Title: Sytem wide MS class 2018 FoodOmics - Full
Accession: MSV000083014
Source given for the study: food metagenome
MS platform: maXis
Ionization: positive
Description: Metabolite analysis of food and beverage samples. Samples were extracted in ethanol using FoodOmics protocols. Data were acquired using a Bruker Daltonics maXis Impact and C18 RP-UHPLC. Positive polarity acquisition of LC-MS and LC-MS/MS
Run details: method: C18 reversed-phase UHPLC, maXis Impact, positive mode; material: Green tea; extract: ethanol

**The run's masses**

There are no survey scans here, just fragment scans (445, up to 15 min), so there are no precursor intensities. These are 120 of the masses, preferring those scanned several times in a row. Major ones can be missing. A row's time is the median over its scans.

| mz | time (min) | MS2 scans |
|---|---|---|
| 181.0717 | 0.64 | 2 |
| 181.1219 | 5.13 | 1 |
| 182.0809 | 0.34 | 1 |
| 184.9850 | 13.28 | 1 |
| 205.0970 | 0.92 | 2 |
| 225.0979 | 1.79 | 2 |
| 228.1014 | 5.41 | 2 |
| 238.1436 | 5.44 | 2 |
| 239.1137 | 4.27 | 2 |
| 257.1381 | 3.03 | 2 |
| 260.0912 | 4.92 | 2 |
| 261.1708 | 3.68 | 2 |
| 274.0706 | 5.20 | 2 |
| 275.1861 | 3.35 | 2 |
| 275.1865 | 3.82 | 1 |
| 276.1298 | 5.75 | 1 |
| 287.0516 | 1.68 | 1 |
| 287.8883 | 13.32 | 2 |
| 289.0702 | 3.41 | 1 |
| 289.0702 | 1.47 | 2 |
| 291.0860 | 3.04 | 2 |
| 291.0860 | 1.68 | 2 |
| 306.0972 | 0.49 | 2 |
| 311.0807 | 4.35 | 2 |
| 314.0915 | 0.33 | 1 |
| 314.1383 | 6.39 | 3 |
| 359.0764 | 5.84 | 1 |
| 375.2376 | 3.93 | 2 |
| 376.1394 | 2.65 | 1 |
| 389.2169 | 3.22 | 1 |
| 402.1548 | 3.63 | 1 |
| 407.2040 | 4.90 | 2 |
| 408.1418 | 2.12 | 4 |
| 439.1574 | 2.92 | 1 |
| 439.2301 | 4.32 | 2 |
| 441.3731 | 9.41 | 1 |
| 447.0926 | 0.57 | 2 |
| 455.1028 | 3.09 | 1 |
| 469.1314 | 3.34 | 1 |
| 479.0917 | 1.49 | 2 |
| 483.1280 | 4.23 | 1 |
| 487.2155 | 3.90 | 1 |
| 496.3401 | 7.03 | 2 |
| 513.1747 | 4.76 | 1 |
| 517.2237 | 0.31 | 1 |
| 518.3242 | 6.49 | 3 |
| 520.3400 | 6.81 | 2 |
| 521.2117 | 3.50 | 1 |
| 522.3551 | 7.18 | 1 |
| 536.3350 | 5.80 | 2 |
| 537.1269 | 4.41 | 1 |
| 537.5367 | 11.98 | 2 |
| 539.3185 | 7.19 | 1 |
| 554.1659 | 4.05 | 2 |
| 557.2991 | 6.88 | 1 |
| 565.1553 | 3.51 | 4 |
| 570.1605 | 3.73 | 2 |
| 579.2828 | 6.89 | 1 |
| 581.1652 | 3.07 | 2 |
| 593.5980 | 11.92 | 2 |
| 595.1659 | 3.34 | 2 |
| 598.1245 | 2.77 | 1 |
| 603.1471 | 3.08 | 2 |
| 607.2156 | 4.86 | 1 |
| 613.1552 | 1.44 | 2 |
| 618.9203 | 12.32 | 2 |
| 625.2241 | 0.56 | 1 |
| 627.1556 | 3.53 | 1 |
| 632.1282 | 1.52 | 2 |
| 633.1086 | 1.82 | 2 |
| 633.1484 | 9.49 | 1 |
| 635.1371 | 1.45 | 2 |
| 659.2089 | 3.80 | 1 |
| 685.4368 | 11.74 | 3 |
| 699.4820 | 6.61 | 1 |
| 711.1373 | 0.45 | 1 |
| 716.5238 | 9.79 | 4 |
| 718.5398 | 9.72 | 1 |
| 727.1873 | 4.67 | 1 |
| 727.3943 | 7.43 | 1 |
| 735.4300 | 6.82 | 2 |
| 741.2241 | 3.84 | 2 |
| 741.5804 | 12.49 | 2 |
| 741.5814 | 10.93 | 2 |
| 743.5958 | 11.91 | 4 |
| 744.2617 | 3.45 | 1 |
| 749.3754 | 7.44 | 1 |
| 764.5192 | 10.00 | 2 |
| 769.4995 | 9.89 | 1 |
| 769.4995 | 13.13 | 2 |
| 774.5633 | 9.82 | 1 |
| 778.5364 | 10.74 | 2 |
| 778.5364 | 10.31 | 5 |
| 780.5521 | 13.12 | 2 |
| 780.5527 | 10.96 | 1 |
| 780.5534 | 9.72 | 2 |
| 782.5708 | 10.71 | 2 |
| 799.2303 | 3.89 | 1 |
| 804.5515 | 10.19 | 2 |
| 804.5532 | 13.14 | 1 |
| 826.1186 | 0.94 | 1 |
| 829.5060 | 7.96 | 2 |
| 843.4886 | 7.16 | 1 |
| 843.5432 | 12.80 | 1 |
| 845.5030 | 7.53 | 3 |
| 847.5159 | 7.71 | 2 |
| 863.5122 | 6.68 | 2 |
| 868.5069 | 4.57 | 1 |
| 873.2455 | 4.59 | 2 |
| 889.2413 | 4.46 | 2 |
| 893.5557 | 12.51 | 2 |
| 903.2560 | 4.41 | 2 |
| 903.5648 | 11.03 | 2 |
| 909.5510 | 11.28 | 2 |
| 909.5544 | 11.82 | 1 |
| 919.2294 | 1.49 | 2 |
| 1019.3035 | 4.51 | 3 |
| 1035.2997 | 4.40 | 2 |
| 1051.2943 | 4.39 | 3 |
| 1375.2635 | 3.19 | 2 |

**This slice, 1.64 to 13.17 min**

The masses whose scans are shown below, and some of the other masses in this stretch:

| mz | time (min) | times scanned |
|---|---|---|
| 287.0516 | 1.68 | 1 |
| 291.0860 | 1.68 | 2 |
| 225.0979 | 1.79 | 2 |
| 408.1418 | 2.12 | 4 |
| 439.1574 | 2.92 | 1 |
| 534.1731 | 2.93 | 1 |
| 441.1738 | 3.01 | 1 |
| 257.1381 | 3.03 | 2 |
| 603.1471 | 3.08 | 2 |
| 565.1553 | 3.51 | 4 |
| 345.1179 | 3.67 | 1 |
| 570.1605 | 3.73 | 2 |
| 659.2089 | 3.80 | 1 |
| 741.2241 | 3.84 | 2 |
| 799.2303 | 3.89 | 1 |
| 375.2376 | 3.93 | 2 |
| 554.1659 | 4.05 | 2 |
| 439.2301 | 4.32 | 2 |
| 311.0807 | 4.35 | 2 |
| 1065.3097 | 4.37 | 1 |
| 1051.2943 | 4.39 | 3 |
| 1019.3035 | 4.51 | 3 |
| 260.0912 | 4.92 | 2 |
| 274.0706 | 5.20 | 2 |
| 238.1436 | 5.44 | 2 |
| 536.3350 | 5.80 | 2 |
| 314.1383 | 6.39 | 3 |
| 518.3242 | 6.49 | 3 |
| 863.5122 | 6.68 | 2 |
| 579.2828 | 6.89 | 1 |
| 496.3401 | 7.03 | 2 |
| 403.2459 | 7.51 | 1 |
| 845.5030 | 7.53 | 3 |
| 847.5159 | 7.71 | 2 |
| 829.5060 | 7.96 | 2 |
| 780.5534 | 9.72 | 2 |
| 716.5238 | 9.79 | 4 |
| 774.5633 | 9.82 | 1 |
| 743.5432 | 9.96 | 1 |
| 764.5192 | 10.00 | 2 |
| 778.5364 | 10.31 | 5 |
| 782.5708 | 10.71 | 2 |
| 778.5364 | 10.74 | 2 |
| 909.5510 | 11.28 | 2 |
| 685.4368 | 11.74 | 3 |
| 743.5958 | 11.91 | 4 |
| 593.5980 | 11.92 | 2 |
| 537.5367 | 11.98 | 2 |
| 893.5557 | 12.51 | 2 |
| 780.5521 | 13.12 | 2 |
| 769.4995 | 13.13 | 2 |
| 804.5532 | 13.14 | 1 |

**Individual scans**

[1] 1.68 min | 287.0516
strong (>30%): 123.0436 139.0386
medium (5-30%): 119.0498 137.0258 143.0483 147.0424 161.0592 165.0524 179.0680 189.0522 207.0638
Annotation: C13H12NaO6+; most likely C13H12O6 as [M+Na]+. No structure assigned. This ion alone may not settle the call. Confidence 0.73.
Peaks: m/z 119.0498 C8H7O+; m/z 123.0436 C7H7O2+; m/z 139.0386 C7H7O3+; m/z 143.0483 C10H7O+; m/z 161.0592 C10H9O2+; m/z 189.0522 C9H10NaO3+ (C4H2O3 lost); m/z 207.0638 C11H11O4+ (C2HNaO2 lost)

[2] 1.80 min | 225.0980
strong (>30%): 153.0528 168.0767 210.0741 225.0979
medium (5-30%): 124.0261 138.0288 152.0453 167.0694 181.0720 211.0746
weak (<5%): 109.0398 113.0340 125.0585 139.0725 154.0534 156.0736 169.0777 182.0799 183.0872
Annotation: [M+H]+ of C9H12N4O3; best candidate, uncertain: Theacrine, Cn1c(=O)c2c(n(C)c1=O)n(C)c(=O)n2C. Confidence 0.58. Likely class: Imidazopyrimidines.
Peaks: m/z 138.0288 C5H4N3O2+ (C4H9NO lost); m/z 152.0453 C6H6N3O2+ (C3H7NO lost); m/z 153.0528 C6H7N3O2+•; m/z 168.0767 C7H10N3O2+ (C2H3NO lost); m/z 181.0720 C7H9N4O2+ (C2H4O lost); m/z 210.0741 C8H10N4O3+•; m/z 225.0979 C9H13N4O3+ precursor
Structure candidates for C9H12N4O3 [M+H]+, most likely first: Theacrine, Cn1c(=O)c2c(n(C)c1=O)n(C)c(=O)n2C 58%; 8-methoxy-1,3,7-trimethylpurine-2,6-dione, COc1nc2c(c(=O)n(C)c(=O)n2C)n1C 8%; 8-methoxy-1,3,9-trimethylpurine-2,6-dione, COc1nc2c(=O)n(C)c(=O)n(C)c2n1C 6%; 7-hydroxy-3,5,8-trimethyl-1H-pteridine-2,4-dione, CN1C=C(O)N(C)c2[nH]c(=O)n(C)c(=O)c21 4%; none of these 24%

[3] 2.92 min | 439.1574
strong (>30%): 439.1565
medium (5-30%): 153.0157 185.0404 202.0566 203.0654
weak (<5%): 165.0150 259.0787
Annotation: C19H28NaO10+; most likely C19H28O10 as [M+Na]+. No structure assigned.

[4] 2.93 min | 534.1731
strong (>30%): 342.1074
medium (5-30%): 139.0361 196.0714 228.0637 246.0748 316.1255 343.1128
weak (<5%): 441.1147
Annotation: Candidate ion formulas, none certain: C27H29NNaO9+, score 0.33.

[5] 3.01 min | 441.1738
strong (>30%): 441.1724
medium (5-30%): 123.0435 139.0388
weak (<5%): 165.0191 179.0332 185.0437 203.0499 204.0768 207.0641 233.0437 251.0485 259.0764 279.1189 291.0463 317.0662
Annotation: Tentatively COc1cc(CCCO)ccc1OC(CO)COC1OC(CO)C(O)C(O)C1O or a related isomer (C19H30O10, [M+Na]+). Confidence 0.51.
Peaks: m/z 123.0435 C7H7O2+; m/z 139.0388 C7H7O3+; m/z 179.0332 C9H7O4+; m/z 185.0437 C8H9O5+; m/z 204.0768 C12H12O3+•; m/z 207.0641 C11H11O4+; m/z 233.0437 C12H9O5+; m/z 279.1189 C13H20NaO5+; m/z 441.1724 C19H30NaO10+ precursor
Structure candidates for C19H30O10 [M+Na]+, most likely first: COc1cc(CCCO)ccc1OC(CO)COC1OC(CO)C(O)C(O)C1O 10%; none of these 90%

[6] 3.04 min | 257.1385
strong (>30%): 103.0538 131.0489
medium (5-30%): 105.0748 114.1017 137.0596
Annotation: C13H21O5+; most likely C13H20O5 as [M+H]+. No structure assigned. This scan alone may not settle the call. Confidence 0.90.
Peaks: m/z 103.0538 C8H7+; m/z 131.0489 C9H7O+; m/z 137.0596 C8H9O2+
Structure candidates for C13H20O5 [M+H]+, most likely first: 2-[4-(3-Hydroxypropyl)-2-methoxyphenoxy]-1,3-propanediol, COc1cc(CCCO)ccc1OC(CO)CO 31%; COc1cc(CCC(O)CC(O)CO)ccc1O (in silico) 6%; 6-(3-hydroxy-4-methoxyphenyl)hexane-1,2,4-triol, COc1ccc(CCC(O)CC(O)CO)cc1O 3%; none of these 60%

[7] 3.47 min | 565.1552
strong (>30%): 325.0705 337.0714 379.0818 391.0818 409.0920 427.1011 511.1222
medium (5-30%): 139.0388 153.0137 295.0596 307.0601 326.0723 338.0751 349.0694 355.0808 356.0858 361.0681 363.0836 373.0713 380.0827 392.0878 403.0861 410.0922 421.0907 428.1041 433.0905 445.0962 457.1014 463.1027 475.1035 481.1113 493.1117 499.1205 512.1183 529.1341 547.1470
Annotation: Ion formula C26H29O14+; adduct and structure open.

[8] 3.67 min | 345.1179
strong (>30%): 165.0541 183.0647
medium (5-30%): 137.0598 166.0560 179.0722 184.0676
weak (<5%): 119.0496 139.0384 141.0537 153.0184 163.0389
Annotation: Tentatively Annphenone, COc1cc(OC2OC(CO)C(O)C(O)C2O)cc(O)c1C(C)=O or a related isomer (C15H20O9, [M+H]+). Confidence 0.52. Likely class: Organooxygen compounds.
Peaks: m/z 137.0598 C8H9O2+; m/z 139.0384 C7H7O3+; m/z 141.0537 C7H9O3+; m/z 165.0541 C9H9O3+; m/z 183.0647 C9H11O4+
Structure candidates for C15H20O9 [M+H]+, most likely first: Annphenone, COc1cc(OC2OC(CO)C(O)C(O)C2O)cc(O)c1C(C)=O 16%; pleoside, COc1cc(O)c(C(C)=O)c(OC2OC(CO)C(O)C(O)C2O)c1 10%; none of these 74%

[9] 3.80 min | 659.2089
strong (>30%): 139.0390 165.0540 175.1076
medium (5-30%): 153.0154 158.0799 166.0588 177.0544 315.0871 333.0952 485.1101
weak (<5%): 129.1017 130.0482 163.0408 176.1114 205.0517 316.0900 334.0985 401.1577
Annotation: Best ion formula, uncertain: C31H35N2O14+. Confidence 0.74.
Peaks: m/z 129.1017 C6H13N2O+; m/z 139.0390 C7H7O3+; m/z 158.0799 C7H12NO3+; m/z 165.0540 C9H9O3+; m/z 175.1076 C7H15N2O3+; m/z 177.0544 C10H9O3+; m/z 315.0871 C17H15O6+; m/z 333.0952 C17H17O7+

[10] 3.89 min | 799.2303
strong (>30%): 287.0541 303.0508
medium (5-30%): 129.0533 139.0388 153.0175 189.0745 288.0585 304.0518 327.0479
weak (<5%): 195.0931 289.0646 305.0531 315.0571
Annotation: Tentatively CC(=O)OC1C(C)OC(OCC2OC(Oc3c(-c4ccc(O)cc4)oc4cc(O)cc(O)c4c3=O)C(O)C(O)C2O)C(O)C1OC1OC(CO)C(O)C(O)C1O or a related isomer (C35H42O21, [M+H]+). Confidence 0.51. Likely class: Flavonoids.
Peaks: m/z 129.0533 C6H9O3+; m/z 139.0388 C7H7O3+; m/z 153.0175 C7H5O4+; m/z 189.0745 C8H13O5+; m/z 287.0541 C15H11O6+; m/z 303.0508 C15H11O7+; m/z 327.0479 C17H11O7+

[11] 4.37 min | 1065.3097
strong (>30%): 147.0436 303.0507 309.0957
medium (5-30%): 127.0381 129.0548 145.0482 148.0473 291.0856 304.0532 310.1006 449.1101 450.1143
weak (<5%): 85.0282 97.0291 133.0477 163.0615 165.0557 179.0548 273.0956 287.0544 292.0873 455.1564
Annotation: Tentatively CC1OC(Oc2cc(O)c3c(=O)c(OC4OC(COC5OC(C)C(OC(=O)C=Cc6ccc(O)cc6)C(OC6OC(CO)C(O)C(O)C6O)C5O)C(O)C(O)C4O)c(-c4ccc(O)c(O)c4)oc3c2)C(O)C(O)C1O or a related isomer (C48H56O27, [M+H]+). Confidence 0.53. Likely class: Flavonoids.
Peaks: m/z 85.0282 C4H5O2+; m/z 127.0381 C6H7O3+; m/z 129.0548 C6H9O3+; m/z 145.0482 C6H9O4+; m/z 147.0436 C9H7O2+; m/z 291.0856 C15H15O6+; m/z 303.0507 C15H11O7+; m/z 309.0957 C15H17O7+; m/z 449.1101 C14H25O16+

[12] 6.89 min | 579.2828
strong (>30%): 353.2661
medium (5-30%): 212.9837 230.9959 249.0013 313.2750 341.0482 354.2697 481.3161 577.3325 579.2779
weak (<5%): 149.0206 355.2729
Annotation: Probably SQMG 16:0, C25H48O11S, as [M+Na]+. Confidence 0.75.
Peaks: m/z 230.9959 C8H7O6S+; m/z 579.2779 C25H48NaO11S+ precursor

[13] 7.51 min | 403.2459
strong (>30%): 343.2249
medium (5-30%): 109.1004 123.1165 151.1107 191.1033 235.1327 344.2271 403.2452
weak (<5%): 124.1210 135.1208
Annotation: Best ion formula, uncertain: C22H36NaO5+. Confidence 0.74.
Peaks: m/z 109.1004 C8H13+; m/z 123.1165 C9H15+; m/z 151.1107 C10H15O+; m/z 191.1033 C10H16NaO2+; m/z 235.1327 C14H19O3+; m/z 403.2452 C22H36NaO5+ precursor

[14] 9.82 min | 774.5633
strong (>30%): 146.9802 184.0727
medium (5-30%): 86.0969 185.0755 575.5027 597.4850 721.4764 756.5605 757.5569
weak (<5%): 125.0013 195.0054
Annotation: C42H81NO9P+; most likely C42H80NO9P as [M+H]+. No structure assigned. Confidence 0.89. Likely class: Glycerophospholipids.
Peaks: m/z 86.0969 C5H12N+; m/z 146.9802 C3HNO6+•; m/z 184.0727 C5H15NO4P+; m/z 195.0054 C5H8O6P+; m/z 575.5027 C37H67O4+

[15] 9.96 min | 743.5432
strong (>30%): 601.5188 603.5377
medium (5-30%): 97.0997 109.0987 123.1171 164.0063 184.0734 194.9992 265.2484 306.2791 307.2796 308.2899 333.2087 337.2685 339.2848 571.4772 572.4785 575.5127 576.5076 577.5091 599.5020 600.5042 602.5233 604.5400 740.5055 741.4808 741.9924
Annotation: Best ion formula, uncertain: C41H77NO8P+. Confidence 0.85. Likely class: Glycerophospholipids. The selected precursor is its M+1 isotope peak.

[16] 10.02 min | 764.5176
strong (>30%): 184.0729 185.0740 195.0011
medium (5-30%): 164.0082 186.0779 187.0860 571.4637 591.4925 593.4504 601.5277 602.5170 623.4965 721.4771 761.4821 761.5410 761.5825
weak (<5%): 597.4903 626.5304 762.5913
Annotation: Best ion formula, uncertain: C41H76NNaO8P+. This ion alone may not settle the call. Confidence 0.71.
Peaks: m/z 164.0082 C2H8NNaO4P+; m/z 591.4925 C35H68NaO5+; m/z 601.5277 C36H74O4P+; m/z 623.4965 C39H68NaO4+; m/z 721.4771 C39H71NaO8P+ (C2H5N lost)

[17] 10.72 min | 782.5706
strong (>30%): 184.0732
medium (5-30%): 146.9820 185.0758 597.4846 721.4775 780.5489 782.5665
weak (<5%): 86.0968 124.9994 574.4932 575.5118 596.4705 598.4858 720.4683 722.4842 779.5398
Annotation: Best ion formula, uncertain: C44H81NO8P+. Confidence 0.70. Likely class: Glycerophospholipids.
Peaks: m/z 184.0732 C5H15NO4P+; m/z 575.5118 C34H72O4P+; m/z 782.5665 C44H81NO8P+ precursor

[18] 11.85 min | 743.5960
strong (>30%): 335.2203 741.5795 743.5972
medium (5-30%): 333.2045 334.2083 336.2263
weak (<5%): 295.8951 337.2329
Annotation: Best ion formula, uncertain: C48H80NaO4+. Confidence 0.53.
Peaks: m/z 337.2329 C18H34NaO4+; m/z 743.5972 C48H80NaO4+ precursor

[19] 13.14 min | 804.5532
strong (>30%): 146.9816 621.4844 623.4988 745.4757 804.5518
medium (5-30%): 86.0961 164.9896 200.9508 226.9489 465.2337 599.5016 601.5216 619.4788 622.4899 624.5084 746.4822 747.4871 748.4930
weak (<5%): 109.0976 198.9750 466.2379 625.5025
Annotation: Best ion formula, uncertain: C44H80NNaO8P+. Confidence 0.77. Likely class: Glycerophospholipids.
Peaks: m/z 86.0961 C5H12N+; m/z 146.9816 C2H5NaO4P+; m/z 198.9750 C5H5NaO5P+; m/z 619.4788 C36H69NaO4P+; m/z 745.4757 C41H71NaO8P+ (C3H9N lost); m/z 746.4822 C41H72NaO8P+•; m/z 747.4871 C41H73NaO8P+ (C3H7N lost); m/z 804.5518 C44H80NNaO8P+ precursor

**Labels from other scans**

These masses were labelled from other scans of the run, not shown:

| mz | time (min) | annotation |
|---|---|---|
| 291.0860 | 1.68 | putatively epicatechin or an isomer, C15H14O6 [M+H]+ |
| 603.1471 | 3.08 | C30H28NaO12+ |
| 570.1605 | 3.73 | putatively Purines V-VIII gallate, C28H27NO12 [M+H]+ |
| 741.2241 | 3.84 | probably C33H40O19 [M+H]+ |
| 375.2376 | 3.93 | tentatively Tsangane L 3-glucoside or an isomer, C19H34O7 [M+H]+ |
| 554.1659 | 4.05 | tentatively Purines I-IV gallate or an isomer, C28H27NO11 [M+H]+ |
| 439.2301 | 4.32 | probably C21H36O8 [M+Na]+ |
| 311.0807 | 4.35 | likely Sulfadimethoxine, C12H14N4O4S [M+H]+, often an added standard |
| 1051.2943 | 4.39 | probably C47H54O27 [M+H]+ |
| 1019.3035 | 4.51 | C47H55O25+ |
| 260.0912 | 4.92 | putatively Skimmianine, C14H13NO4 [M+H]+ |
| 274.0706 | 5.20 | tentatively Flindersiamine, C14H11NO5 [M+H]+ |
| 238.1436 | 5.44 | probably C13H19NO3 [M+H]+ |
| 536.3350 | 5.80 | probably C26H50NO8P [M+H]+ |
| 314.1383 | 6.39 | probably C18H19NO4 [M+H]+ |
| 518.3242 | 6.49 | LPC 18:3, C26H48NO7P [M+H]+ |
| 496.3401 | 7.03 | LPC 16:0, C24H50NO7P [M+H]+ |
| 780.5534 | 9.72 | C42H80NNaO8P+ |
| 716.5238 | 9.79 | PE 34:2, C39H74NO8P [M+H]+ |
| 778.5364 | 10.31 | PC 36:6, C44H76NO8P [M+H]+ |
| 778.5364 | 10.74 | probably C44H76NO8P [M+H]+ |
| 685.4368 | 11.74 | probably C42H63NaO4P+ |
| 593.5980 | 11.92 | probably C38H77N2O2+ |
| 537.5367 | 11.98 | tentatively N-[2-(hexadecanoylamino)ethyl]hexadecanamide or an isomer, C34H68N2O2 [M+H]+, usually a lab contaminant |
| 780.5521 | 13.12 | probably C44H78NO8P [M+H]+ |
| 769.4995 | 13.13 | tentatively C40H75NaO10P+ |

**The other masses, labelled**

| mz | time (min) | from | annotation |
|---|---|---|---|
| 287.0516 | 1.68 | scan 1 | probably C13H12O6 [M+Na]+ |
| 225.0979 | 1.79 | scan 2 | tentatively Theacrine, C9H12N4O3 [M+H]+ |
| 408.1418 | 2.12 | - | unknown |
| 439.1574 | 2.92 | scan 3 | probably C19H28O10 [M+Na]+ |
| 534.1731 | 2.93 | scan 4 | unknown |
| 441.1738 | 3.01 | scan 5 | tentatively COc1cc(CCCO)ccc1OC(CO)COC1OC(CO)C(O)C(O)C1O or an isomer, C19H30O10 [M+Na]+ |
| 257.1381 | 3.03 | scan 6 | probably C13H20O5 [M+H]+ |
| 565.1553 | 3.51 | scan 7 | probably C26H29O14+ |
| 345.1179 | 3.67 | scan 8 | tentatively Annphenone or an isomer, C15H20O9 [M+H]+ |
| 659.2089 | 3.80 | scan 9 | tentatively C31H35N2O14+ |
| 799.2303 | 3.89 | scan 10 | tentatively CC(=O)OC1C(C)OC(OCC2OC(Oc3c(-c4ccc(O)cc4)oc4cc(O)cc(O)c4c3=O)C(O)C(O)C2O)C(O)C1OC1OC(CO)C(O)C(O)C1O or an isomer, C35H42O21 [M+H]+ |
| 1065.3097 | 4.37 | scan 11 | tentatively CC1OC(Oc2cc(O)c3c(=O)c(OC4OC(COC5OC(C)C(OC(=O)C=Cc6ccc(O)cc6)C(OC6OC(CO)C(O)C(O)C6O)C5O)C(O)C(O)C4O)c(-c4ccc(O)c(O)c4)oc3c2)C(O)C(O)C1O or an isomer, C48H56O27 [M+H]+ |
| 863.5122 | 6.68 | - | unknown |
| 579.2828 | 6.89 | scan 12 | likely SQMG 16:0, C25H48O11S [M+Na]+ |
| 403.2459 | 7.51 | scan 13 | tentatively C22H36NaO5+ |
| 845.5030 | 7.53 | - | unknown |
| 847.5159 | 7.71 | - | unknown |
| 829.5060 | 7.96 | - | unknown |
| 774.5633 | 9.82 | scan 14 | probably C42H80NO9P [M+H]+ |
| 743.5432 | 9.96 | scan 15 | perhaps an isotope peak of C41H77NO8P+ |
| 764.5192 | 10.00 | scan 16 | tentatively C41H76NNaO8P+ |
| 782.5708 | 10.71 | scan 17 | tentatively C44H81NO8P+ |
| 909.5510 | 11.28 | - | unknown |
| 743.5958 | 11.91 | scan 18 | tentatively C48H80NaO4+ |
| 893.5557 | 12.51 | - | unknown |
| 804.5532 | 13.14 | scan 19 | tentatively C44H80NNaO8P+ |